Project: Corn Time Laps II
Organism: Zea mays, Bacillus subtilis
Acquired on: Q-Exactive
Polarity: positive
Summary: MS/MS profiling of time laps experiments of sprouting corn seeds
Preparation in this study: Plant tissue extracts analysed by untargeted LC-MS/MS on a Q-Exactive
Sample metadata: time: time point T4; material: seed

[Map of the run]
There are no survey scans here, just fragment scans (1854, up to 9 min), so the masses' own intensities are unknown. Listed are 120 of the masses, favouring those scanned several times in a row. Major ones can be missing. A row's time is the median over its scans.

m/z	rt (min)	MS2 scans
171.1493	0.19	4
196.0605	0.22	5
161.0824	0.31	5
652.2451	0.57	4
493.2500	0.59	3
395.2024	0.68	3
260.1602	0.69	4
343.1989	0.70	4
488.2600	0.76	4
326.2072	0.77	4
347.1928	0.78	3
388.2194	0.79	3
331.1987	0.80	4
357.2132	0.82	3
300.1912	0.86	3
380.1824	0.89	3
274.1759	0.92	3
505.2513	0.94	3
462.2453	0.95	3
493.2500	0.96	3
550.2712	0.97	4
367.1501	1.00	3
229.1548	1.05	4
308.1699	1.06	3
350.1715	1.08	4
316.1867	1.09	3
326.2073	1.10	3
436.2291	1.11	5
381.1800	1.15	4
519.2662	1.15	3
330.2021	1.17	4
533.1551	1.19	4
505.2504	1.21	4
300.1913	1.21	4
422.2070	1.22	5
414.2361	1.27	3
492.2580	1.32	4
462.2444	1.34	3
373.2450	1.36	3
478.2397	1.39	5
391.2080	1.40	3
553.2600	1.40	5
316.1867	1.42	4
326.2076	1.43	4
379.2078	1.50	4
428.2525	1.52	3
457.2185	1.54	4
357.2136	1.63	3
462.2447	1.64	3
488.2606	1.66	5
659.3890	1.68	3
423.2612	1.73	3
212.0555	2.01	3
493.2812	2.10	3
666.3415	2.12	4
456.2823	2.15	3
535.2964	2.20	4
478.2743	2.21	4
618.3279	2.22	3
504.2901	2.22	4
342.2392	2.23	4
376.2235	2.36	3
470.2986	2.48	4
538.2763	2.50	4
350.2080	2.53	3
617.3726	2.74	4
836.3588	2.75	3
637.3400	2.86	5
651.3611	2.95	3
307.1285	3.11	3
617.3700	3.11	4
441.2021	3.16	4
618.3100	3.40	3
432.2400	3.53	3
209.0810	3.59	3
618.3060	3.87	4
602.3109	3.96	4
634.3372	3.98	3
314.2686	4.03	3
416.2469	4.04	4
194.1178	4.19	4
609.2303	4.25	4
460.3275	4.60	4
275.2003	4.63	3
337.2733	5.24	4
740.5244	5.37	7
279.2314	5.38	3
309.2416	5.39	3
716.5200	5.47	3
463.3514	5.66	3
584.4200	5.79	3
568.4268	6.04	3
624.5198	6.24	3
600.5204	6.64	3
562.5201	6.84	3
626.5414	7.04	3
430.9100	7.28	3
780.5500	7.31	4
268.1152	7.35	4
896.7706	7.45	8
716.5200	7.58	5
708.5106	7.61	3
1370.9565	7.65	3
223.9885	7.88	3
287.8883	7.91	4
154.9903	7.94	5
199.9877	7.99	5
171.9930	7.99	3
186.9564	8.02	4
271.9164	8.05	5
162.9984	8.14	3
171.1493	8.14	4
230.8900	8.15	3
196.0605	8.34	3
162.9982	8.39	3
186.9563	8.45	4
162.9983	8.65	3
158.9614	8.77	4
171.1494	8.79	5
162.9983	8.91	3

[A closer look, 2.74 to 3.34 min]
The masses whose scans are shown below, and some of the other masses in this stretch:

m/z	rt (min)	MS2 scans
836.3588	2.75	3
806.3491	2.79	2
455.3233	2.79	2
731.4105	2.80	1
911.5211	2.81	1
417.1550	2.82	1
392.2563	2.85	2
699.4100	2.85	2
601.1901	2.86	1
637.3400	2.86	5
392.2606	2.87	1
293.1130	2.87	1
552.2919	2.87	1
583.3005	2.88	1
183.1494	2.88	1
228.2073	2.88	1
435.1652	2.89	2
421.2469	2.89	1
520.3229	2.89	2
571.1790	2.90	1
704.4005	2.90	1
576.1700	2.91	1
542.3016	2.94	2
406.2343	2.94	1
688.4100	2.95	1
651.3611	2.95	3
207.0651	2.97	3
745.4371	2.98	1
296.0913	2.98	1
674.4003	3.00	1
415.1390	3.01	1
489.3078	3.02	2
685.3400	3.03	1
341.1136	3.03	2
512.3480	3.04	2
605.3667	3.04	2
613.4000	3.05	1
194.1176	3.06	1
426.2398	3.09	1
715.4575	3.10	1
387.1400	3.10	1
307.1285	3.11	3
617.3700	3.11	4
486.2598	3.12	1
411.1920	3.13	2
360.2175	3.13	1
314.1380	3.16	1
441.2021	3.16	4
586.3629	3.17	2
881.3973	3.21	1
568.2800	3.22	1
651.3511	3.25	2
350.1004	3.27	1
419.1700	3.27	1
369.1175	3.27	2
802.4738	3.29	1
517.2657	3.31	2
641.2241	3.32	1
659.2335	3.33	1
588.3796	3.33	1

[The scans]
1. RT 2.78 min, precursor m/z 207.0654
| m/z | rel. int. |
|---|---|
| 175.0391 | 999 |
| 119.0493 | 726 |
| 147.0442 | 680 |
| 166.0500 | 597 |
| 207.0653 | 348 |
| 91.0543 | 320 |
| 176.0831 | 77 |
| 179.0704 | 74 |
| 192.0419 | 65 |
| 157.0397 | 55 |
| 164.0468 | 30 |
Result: The ion is C11H11O4+. Likely class: Cinnamic acids and derivatives.
Peaks:
  91.0543: C7H7+
  119.0493: C8H7O+ (loss of C3H4O3)
  147.0442: C9H7O2+ (loss of C2H4O2)
  175.0391: C10H7O3+ (loss of CH4O)
  179.0704: C10H11O3+ (loss of CO)
  207.0653: precursor

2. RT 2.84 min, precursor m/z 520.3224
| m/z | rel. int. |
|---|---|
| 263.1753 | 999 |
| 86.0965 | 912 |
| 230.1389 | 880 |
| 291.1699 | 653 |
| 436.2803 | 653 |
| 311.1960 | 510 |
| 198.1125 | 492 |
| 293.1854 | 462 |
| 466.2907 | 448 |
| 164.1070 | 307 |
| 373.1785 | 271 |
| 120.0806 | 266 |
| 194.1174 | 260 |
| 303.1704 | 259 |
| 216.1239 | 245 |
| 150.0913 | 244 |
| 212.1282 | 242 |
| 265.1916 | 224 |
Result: Ion formula probably C24H46N3O9+. This ion alone may not settle the call.
Peaks:
  86.0965: C5H12N+
  120.0806: C8H10N+
  150.0913: C9H12NO+
  164.1070: C10H14NO+
  194.1174: C11H16NO2+
  198.1125: C10H16NO3+
  212.1282: C11H18NO3+
  216.1239: C10H18NO4+
  230.1389: C11H20NO4+
  263.1753: C15H23N2O2+
  265.1916: C15H25N2O2+
  311.1960: C16H27N2O4+
  436.2803: C23H38N3O5+
  466.2907: C24H40N3O6+ (loss of 3 H2O)

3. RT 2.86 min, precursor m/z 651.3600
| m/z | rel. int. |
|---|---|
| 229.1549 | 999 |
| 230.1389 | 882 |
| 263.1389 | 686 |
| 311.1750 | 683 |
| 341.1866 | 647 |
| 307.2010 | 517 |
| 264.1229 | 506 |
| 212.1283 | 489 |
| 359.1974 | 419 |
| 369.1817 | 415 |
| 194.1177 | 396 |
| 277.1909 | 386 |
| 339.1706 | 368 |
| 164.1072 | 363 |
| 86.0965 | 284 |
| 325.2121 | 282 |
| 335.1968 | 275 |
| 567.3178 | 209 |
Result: Ion C32H51N4O10+, likely [M+H]+ of C32H50N4O10; structure open. A better scan would help confirm this.
Peaks:
  86.0965: C5H12N+
  164.1072: C10H14NO+
  194.1177: C11H16NO2+
  212.1283: C11H18NO3+
  229.1549: C11H21N2O3+
  230.1389: C11H20NO4+
  263.1389: C14H19N2O3+
  264.1229: C14H18NO4+
  277.1909: C16H25N2O2+
  307.2010: C17H27N2O3+
  311.1750: C19H23N2O2+
  325.2121: C17H29N2O4+
  335.1968: C18H27N2O4+
  339.1706: C20H23N2O3+
  341.1866: C20H25N2O3+
  359.1974: C20H27N2O4+
  369.1817: C21H25N2O4+

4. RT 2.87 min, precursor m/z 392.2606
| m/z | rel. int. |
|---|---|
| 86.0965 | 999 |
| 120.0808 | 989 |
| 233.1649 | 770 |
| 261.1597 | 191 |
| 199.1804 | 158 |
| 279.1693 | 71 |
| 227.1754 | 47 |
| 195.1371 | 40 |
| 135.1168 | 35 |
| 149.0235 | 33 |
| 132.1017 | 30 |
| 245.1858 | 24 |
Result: Small ions: 120.0808 C8H10N+, 86.0965 C5H12N+. Often a marker: 120.0808 (phenylalanine immonium), 86.0965 (leucine or isoleucine immonium); isomers are possible. No formula scored well. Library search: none.

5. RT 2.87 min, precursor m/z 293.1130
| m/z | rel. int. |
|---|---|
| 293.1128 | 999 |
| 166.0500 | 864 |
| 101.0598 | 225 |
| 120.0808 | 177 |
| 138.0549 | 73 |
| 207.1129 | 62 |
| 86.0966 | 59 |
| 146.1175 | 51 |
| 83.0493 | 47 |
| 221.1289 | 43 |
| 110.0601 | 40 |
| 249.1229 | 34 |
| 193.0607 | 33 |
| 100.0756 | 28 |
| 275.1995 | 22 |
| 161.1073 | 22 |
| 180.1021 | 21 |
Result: Tentative formulas, best first: C14H17N2O5+ 0.69. If right, neutral C14H16N2O5, [M+H]+. Assuming C14H17N2O5+: assigned product ions: 221.1289 C12H17N2O2+, 207.1129 C11H15N2O2+, 166.0500 C8H8NO3+, 138.0549 C7H8NO2+, 120.0808 C8H10N+, 110.0601 C6H8NO+, 101.0598 C5H9O2+, 86.0966 C5H12N+, 83.0493 C5H7O+. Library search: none.

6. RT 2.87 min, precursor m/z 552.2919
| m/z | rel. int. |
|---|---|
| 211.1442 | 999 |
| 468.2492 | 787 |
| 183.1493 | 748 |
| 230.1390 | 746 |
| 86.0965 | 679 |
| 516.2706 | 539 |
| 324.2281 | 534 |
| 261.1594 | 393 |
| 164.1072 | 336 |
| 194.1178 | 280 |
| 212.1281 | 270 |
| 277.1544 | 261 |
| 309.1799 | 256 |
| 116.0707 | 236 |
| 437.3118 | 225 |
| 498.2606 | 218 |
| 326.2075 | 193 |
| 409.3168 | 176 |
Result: Ion formula probably C27H42N3O9+.
Peaks:
  86.0965: C5H12N+
  116.0707: C5H10NO2+
  164.1072: C10H14NO+
  183.1493: C10H19N2O+
  194.1178: C11H16NO2+
  211.1442: C11H19N2O2+
  212.1281: C11H18NO3+
  230.1390: C11H20NO4+
  261.1594: C15H21N2O2+
  277.1544: C15H21N2O3+
  309.1799: C16H25N2O4+
  324.2281: C17H30N3O3+
  326.2075: C16H28N3O4+
  468.2492: C26H34N3O5+
  498.2606: C27H36N3O6+ (loss of 3 H2O)
  516.2706: C27H38N3O7+ (loss of 2 H2O)

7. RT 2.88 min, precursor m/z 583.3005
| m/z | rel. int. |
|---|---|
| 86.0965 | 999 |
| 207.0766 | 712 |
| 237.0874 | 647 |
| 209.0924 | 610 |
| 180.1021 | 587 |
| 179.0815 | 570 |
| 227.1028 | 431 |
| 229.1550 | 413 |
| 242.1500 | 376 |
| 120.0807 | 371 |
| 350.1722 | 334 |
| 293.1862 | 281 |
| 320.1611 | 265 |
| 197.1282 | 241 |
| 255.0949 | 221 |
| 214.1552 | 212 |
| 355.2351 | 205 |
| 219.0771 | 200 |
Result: Small ions: 120.0807 C8H10N+, 86.0965 C5H12N+. Often a marker: 120.0807 (phenylalanine immonium), 86.0965 (leucine or isoleucine immonium); isomers are possible. No formula scored well. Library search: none.

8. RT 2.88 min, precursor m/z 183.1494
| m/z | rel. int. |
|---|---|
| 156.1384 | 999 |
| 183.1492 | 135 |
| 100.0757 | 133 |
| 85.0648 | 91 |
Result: Ion C10H19N2O+, likely [M+H]+ of C10H18N2O; structure open.
Peaks:
  85.0648: C5H9O+ (loss of C5H10N2)
  100.0757: C5H10NO+ (loss of C5H9N)
  156.1384: C9H18NO+ (loss of HCN)
  183.1492: precursor

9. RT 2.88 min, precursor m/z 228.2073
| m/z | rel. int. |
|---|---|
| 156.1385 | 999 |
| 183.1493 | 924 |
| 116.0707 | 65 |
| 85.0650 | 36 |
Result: Ion formula probably C12H26N3O+.
Peaks:
  156.1385: C9H18NO+ (loss of C3H8N2)
  183.1493: C10H19N2O+ (loss of C2H7N)

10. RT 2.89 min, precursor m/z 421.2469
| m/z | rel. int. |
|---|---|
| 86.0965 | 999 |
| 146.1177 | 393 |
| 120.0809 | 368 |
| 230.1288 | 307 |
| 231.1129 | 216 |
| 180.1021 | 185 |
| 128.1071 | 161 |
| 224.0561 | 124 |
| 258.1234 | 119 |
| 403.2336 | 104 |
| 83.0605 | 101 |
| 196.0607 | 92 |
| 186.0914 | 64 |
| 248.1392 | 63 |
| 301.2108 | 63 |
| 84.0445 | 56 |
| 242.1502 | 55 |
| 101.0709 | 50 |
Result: Ion C21H33N4O5+, likely [M+H]+ of C21H32N4O5; structure open. A better scan would help confirm this.
Peaks:
  83.0605: C4H7N2+
  84.0445: C4H6NO+
  86.0965: C5H12N+
  101.0709: C4H9N2O+
  120.0809: C8H10N+
  128.1071: C7H14NO+
  146.1177: C7H16NO2+
  180.1021: C10H14NO2+
  186.0914: C12H12NO+
  196.0607: C9H10NO4+
  224.0561: C10H10NO5+
  230.1288: C13H16N3O+
  231.1129: C13H15N2O2+
  242.1502: C11H20N3O3+
  248.1392: C13H18N3O2+
  258.1234: C14H16N3O2+
  301.2108: C15H29N2O4+
  403.2336: C21H31N4O4+ (loss of H2O)

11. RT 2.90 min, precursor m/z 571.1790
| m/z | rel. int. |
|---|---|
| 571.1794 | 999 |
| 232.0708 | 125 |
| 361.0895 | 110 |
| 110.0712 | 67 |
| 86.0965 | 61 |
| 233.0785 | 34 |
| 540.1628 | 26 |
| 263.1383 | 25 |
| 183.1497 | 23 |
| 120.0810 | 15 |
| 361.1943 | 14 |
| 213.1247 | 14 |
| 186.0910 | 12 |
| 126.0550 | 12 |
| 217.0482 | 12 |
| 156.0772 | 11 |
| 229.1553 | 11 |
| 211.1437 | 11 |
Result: Small ions: 120.0810 C8H10N+, 110.0712 C5H8N3+, 86.0965 C5H12N+. Often a marker: 110.0712 (histidine immonium), 86.0965 (leucine or isoleucine immonium); isomers are possible. No formula scored well. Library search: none.

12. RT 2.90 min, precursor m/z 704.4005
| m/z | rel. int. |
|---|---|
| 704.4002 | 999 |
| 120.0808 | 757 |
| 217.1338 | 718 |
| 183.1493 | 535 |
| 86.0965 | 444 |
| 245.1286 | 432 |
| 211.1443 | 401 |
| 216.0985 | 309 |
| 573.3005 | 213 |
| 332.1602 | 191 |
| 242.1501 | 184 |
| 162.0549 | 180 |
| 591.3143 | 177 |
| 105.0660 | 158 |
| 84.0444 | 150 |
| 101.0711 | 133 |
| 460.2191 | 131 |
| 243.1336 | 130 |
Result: Small ions: 120.0808 C8H10N+, 105.0660 C3H9N2O2+, 101.0711 C4H9N2O+, 86.0965 C5H12N+, 84.0444 C4H6NO+. Often a marker: 120.0808 (phenylalanine immonium), 86.0965 (leucine or isoleucine immonium), 84.0444 (glutamate or glutamine fragment); isomers are possible. No formula scored well. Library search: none.

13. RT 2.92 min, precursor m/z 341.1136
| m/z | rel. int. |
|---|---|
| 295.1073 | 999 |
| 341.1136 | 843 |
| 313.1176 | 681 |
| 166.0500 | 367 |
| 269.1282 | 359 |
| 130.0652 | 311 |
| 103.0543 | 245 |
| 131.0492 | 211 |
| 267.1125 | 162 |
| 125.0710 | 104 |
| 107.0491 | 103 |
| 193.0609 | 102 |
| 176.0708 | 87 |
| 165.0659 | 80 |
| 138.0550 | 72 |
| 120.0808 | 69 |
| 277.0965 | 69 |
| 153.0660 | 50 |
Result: Ion formula probably C18H17N2O5+.
Peaks:
  103.0543: C8H7+
  107.0491: C7H7O+
  120.0808: C8H10N+
  125.0710: C6H9N2O+
  130.0652: C9H8N+
  131.0492: C9H7O+
  138.0550: C7H8NO2+
  153.0660: C7H9N2O2+
  165.0659: C8H9N2O2+
  166.0500: C8H8NO3+
  176.0708: C10H10NO2+
  193.0609: C9H9N2O3+
  267.1125: C16H15N2O2+ (loss of C2H2O3)
  269.1282: C16H17N2O2+ (loss of C2O3)
  277.0965: C17H13N2O2+ (loss of CH2O2 + H2O)
  295.1073: C17H15N2O3+ (loss of CH2O2)
  313.1176: C17H17N2O4+ (loss of CO)
  341.1136: precursor

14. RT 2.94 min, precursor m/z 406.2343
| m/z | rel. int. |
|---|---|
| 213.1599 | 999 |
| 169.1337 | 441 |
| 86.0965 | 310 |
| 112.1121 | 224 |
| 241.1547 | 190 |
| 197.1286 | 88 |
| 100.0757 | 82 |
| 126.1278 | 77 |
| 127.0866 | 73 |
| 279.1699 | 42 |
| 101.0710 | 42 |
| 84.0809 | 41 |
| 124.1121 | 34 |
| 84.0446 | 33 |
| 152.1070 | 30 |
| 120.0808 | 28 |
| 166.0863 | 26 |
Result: Ion C21H32N3O5+, likely [M+H]+ of C21H31N3O5; structure open.
Peaks:
  84.0809: C5H10N+
  86.0965: C5H12N+
  100.0757: C5H10NO+
  101.0710: C4H9N2O+
  112.1121: C7H14N+
  126.1278: C8H16N+
  127.0866: C6H11N2O+
  169.1337: C9H17N2O+
  197.1286: C10H17N2O2+
  213.1599: C11H21N2O2+
  241.1547: C12H21N2O3+
  279.1699: C15H23N2O3+

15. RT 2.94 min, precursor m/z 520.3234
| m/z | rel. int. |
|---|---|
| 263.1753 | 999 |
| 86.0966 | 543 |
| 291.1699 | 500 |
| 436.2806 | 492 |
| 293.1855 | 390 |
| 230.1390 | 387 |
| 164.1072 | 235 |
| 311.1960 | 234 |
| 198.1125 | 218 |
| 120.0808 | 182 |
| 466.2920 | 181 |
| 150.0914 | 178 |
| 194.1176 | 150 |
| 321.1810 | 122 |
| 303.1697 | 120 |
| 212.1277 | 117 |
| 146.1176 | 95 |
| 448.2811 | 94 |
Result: The ion is C24H46N3O9+. This ion alone may not settle the call.
Peaks:
  86.0966: C5H12N+
  120.0808: C8H10N+
  146.1176: C7H16NO2+
  150.0914: C9H12NO+
  164.1072: C10H14NO+
  194.1176: C11H16NO2+
  198.1125: C10H16NO3+
  212.1277: C11H18NO3+
  230.1390: C11H20NO4+
  263.1753: C15H23N2O2+
  311.1960: C16H27N2O4+
  436.2806: C23H38N3O5+
  448.2811: C24H38N3O5+
  466.2920: C24H40N3O6+ (loss of 3 H2O)

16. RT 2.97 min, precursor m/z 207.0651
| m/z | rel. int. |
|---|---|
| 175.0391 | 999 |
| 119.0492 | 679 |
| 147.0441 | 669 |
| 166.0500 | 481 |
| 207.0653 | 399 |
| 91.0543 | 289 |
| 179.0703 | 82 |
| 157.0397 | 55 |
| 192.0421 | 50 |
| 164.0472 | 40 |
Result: The ion is C11H11O4+. Likely class: Cinnamic acids and derivatives.
Peaks:
  91.0543: C7H7+
  119.0492: C8H7O+ (loss of C3H4O3)
  147.0441: C9H7O2+ (loss of C2H4O2)
  175.0391: C10H7O3+ (loss of CH4O)
  179.0703: C10H11O3+ (loss of CO)
  207.0653: precursor

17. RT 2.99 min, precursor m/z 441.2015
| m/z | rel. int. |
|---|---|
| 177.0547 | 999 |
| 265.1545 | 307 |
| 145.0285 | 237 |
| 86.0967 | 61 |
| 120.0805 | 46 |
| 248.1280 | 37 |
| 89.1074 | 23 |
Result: [M+H]+ of C24H28N2O6. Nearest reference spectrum Diferuloyl putrescine, COc1cc(C=CC(=O)NCCCCNC(=O)C=Cc2ccc(O)c(OC)c2)ccc1O; the fit is partial, so an isomer is as likely. Class: Benzenoids > Phenols.
Peaks:
  145.0285: C9H5O2+
  177.0547: C10H9O3+
  248.1280: C14H18NO3+
  265.1545: C14H21N2O3+

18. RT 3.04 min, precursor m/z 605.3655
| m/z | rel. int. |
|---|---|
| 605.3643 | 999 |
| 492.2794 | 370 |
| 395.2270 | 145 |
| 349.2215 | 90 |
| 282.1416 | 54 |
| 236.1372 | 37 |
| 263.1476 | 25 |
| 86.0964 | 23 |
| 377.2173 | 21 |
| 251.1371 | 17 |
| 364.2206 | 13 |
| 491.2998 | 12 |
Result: Ion C28H50N6NaO7+, likely [M+Na]+ of C28H50N6O7; structure open. This ion alone may not settle the call.
Peaks:
  86.0964: C5H12N+
  236.1372: C10H19N3NaO2+
  251.1371: C11H20N2NaO3+
  605.3643: precursor

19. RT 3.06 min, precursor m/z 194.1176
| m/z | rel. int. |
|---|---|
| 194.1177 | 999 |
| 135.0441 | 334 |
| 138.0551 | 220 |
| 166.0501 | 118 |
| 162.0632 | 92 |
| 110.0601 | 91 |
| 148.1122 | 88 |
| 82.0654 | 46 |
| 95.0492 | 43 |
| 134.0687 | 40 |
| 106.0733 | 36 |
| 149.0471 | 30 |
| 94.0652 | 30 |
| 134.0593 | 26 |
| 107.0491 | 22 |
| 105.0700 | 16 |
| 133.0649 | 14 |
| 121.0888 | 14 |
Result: The ion is C11H16NO2+. May be an in-source fragment.
Peaks:
  82.0654: C5H8N+
  94.0652: C6H8N+
  95.0492: C6H7O+ (loss of C5H9NO)
  105.0700: C8H9+ (loss of C3H7NO2)
  107.0491: C7H7O+ (loss of C4H9NO)
  110.0601: C6H8NO+ (loss of C5H8O)
  133.0649: C9H9O+ (loss of C2H7NO)
  134.0593: C8H8NO+ (loss of C3H8O)
  135.0441: C8H7O2+ (loss of C3H9N)
  138.0551: C7H8NO2+ (loss of C4H8)
  148.1122: C10H14N+ (loss of CH2O2)
  194.1177: precursor

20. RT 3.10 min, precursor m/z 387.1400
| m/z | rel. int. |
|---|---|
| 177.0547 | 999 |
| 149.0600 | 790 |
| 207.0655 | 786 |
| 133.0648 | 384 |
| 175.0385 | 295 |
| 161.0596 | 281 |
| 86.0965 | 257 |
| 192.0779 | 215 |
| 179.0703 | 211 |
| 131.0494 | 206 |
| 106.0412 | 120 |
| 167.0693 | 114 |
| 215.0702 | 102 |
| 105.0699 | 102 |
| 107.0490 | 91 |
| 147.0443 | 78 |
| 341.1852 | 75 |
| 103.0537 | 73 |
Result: Tentative formulas, best first: C16H23N2O9+ 0.60. If right, neutral C16H22N2O9, [M+H]+. Assuming C16H23N2O9+: fragments: 215.0702 C13H11O3+, 207.0655 C11H11O4+, 179.0703 C10H11O3+, 177.0547 C10H9O3+, 175.0385 C10H7O3+, 161.0596 C10H9O2+, 149.0600 C9H9O2+, 147.0443 C9H7O2+, 133.0648 C9H9O+, 131.0494 C9H7O+, 107.0490 C7H7O+, 105.0699 C8H9+, 103.0537 C8H7+, 86.0965 C5H12N+. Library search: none.

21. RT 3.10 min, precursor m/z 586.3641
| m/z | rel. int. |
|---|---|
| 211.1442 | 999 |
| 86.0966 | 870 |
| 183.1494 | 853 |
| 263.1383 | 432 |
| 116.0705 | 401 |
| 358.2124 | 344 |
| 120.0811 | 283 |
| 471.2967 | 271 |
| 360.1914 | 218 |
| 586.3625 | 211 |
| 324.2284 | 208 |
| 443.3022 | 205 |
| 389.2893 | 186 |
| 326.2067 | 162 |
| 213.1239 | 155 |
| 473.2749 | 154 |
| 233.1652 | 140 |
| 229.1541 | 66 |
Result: Ion C31H48N5O6+, likely [M+H]+ of C31H47N5O6; structure open. Likely class: Polypeptides.
Peaks:
  86.0966: C5H12N+
  116.0705: C5H10NO2+
  120.0811: C8H10N+
  183.1494: C10H19N2O+
  211.1442: C11H19N2O2+
  213.1239: C10H17N2O3+
  229.1541: C11H21N2O3+
  233.1652: C14H21N2O+
  263.1383: C14H19N2O3+
  324.2284: C17H30N3O3+
  326.2067: C16H28N3O4+
  358.2124: C20H28N3O3+
  360.1914: C19H26N3O4+
  443.3022: C25H39N4O3+
  471.2967: C26H39N4O4+
  473.2749: C25H37N4O5+
  586.3625: precursor

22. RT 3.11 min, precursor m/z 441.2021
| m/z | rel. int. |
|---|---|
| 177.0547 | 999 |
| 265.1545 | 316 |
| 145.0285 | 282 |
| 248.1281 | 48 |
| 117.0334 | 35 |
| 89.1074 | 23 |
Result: Neutral formula C24H28N2O6 ([M+H]+); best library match Diferuloyl putrescine, SMILES COc1cc(C=CC(=O)NCCCCNC(=O)C=Cc2ccc(O)c(OC)c2)ccc1O. (Phenols).
Peaks:
  117.0334: C8H5O+
  145.0285: C9H5O2+
  177.0547: C10H9O3+ feruloyl acylium
  248.1281: C14H18NO3+
  265.1545: C14H21N2O3+

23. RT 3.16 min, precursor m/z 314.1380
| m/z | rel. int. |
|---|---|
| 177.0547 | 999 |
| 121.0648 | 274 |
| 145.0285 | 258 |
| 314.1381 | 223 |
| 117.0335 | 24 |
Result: feruloyltyramine, C18H19NO4, [M+H]+, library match (level 2). SMILES COc1cc(C=CC(=O)NCCc2ccc(O)cc2)ccc1O No standard was run, so an isomer is possible. Compound class: Phenols.
Peaks:
  117.0335: C8H5O+
  121.0648: C8H9O+
  145.0285: C9H5O2+
  177.0547: C10H9O3+ feruloyl acylium
  314.1381: precursor

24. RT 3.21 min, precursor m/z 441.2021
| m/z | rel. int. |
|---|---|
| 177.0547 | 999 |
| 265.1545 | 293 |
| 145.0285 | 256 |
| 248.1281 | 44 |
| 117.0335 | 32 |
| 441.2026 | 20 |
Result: Level 2: Diferuloyl putrescine | C24H28N2O6 | [M+H]+ | COc1cc(C=CC(=O)NCCCCNC(=O)C=Cc2ccc(O)c(OC)c2)ccc1O. Compound class: Phenols.
Peaks:
  117.0335: C8H5O+
  145.0285: C9H5O2+
  177.0547: C10H9O3+ feruloyl acylium
  248.1281: C14H18NO3+
  265.1545: C14H21N2O3+
  441.2026: precursor

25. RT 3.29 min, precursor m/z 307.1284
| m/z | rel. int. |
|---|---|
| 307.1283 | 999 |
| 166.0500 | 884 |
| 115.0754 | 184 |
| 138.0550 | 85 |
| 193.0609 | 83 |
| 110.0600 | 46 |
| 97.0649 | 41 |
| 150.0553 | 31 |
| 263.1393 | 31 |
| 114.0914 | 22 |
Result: Ion formula probably C15H19N2O5+. This ion alone may not settle the call.
Peaks:
  97.0649: C6H9O+
  110.0600: C6H8NO+
  115.0754: C6H11O2+
  138.0550: C7H8NO2+
  166.0500: C8H8NO3+
  193.0609: C9H9N2O3+
  307.1283: precursor

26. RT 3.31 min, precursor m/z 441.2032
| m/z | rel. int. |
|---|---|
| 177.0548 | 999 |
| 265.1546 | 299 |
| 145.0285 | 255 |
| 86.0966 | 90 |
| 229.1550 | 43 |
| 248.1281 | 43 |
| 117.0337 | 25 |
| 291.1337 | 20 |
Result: Tentative: Diferuloyl putrescine (C24H28N2O6, [M+H]+), C(=O)(C=Cc1ccc(O)c(OC)c1)NCCCCNC(=O)C=Cc1ccc(O)c(OC)c1, or a close isomer. Class: Benzenoids > Phenols.
Peaks:
  117.0337: C8H5O+
  145.0285: C9H5O2+
  177.0548: C10H9O3+
  248.1281: C14H18NO3+
  265.1546: C14H21N2O3+
  291.1337: C15H19N2O4+

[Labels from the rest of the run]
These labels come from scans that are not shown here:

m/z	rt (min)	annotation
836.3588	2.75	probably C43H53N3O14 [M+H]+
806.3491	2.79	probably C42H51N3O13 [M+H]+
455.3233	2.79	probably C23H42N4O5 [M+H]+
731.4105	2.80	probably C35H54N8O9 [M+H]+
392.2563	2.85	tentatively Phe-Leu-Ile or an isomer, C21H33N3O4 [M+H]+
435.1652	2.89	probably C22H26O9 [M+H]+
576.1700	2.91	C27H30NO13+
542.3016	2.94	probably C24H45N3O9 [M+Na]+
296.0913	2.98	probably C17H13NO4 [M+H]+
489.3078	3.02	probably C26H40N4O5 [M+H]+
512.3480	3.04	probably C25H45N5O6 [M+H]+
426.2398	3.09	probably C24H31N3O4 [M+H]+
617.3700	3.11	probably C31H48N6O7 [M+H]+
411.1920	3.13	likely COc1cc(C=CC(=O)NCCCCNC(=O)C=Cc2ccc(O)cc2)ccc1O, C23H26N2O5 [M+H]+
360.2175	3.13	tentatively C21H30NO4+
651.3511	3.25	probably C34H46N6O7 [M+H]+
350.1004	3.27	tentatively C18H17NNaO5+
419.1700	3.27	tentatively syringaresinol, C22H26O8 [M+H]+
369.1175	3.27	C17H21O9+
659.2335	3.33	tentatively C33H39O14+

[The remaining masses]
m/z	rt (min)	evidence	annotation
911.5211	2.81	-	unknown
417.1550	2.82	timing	probably [M+H-H2O]+ of the molecule that gives 435.1652 (C22H26O9)
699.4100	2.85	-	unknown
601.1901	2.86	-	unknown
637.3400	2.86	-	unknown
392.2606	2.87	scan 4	unknown
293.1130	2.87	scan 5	unknown
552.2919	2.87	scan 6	tentatively C27H42N3O9+
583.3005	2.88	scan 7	unknown
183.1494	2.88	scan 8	probably C10H18N2O [M+H]+
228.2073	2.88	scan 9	tentatively C12H26N3O+
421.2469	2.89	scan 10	probably C21H32N4O5 [M+H]+
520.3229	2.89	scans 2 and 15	tentatively C24H46N3O9+
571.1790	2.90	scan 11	unknown
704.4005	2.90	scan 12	unknown
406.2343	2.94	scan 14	probably C21H31N3O5 [M+H]+
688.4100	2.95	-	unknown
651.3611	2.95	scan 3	probably C32H50N4O10 [M+H]+
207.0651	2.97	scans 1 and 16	C11H11O4+
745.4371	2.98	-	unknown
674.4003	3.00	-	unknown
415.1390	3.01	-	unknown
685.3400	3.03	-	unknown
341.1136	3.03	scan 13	tentatively C18H17N2O5+
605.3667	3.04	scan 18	probably C28H50N6O7 [M+Na]+
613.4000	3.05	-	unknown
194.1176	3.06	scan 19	C11H16NO2+
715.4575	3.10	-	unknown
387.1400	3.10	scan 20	unknown
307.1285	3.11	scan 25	tentatively C15H19N2O5+
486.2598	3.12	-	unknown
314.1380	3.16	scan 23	putatively feruloyltyramine, C18H19NO4 [M+H]+
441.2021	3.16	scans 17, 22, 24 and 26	putatively Diferuloyl putrescine, C24H28N2O6 [M+H]+
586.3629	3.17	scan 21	probably C31H47N5O6 [M+H]+
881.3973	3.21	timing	probably [2M+H]+ of the molecule that gives 441.2021 (putatively Diferuloyl putrescine)
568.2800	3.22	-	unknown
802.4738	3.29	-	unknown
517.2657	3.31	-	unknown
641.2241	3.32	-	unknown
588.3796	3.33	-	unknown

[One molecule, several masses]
- At 2.89 min, 2 masses probably come from one molecule, C22H26O9: 435.1652 [M+H]+ and 417.1550 [M+H-H2O]+.
- At 3.16 min, 2 masses probably come from one molecule, putatively Diferuloyl putrescine (C24H28N2O6): 441.2021 [M+H]+ and 881.3973 [2M+H]+.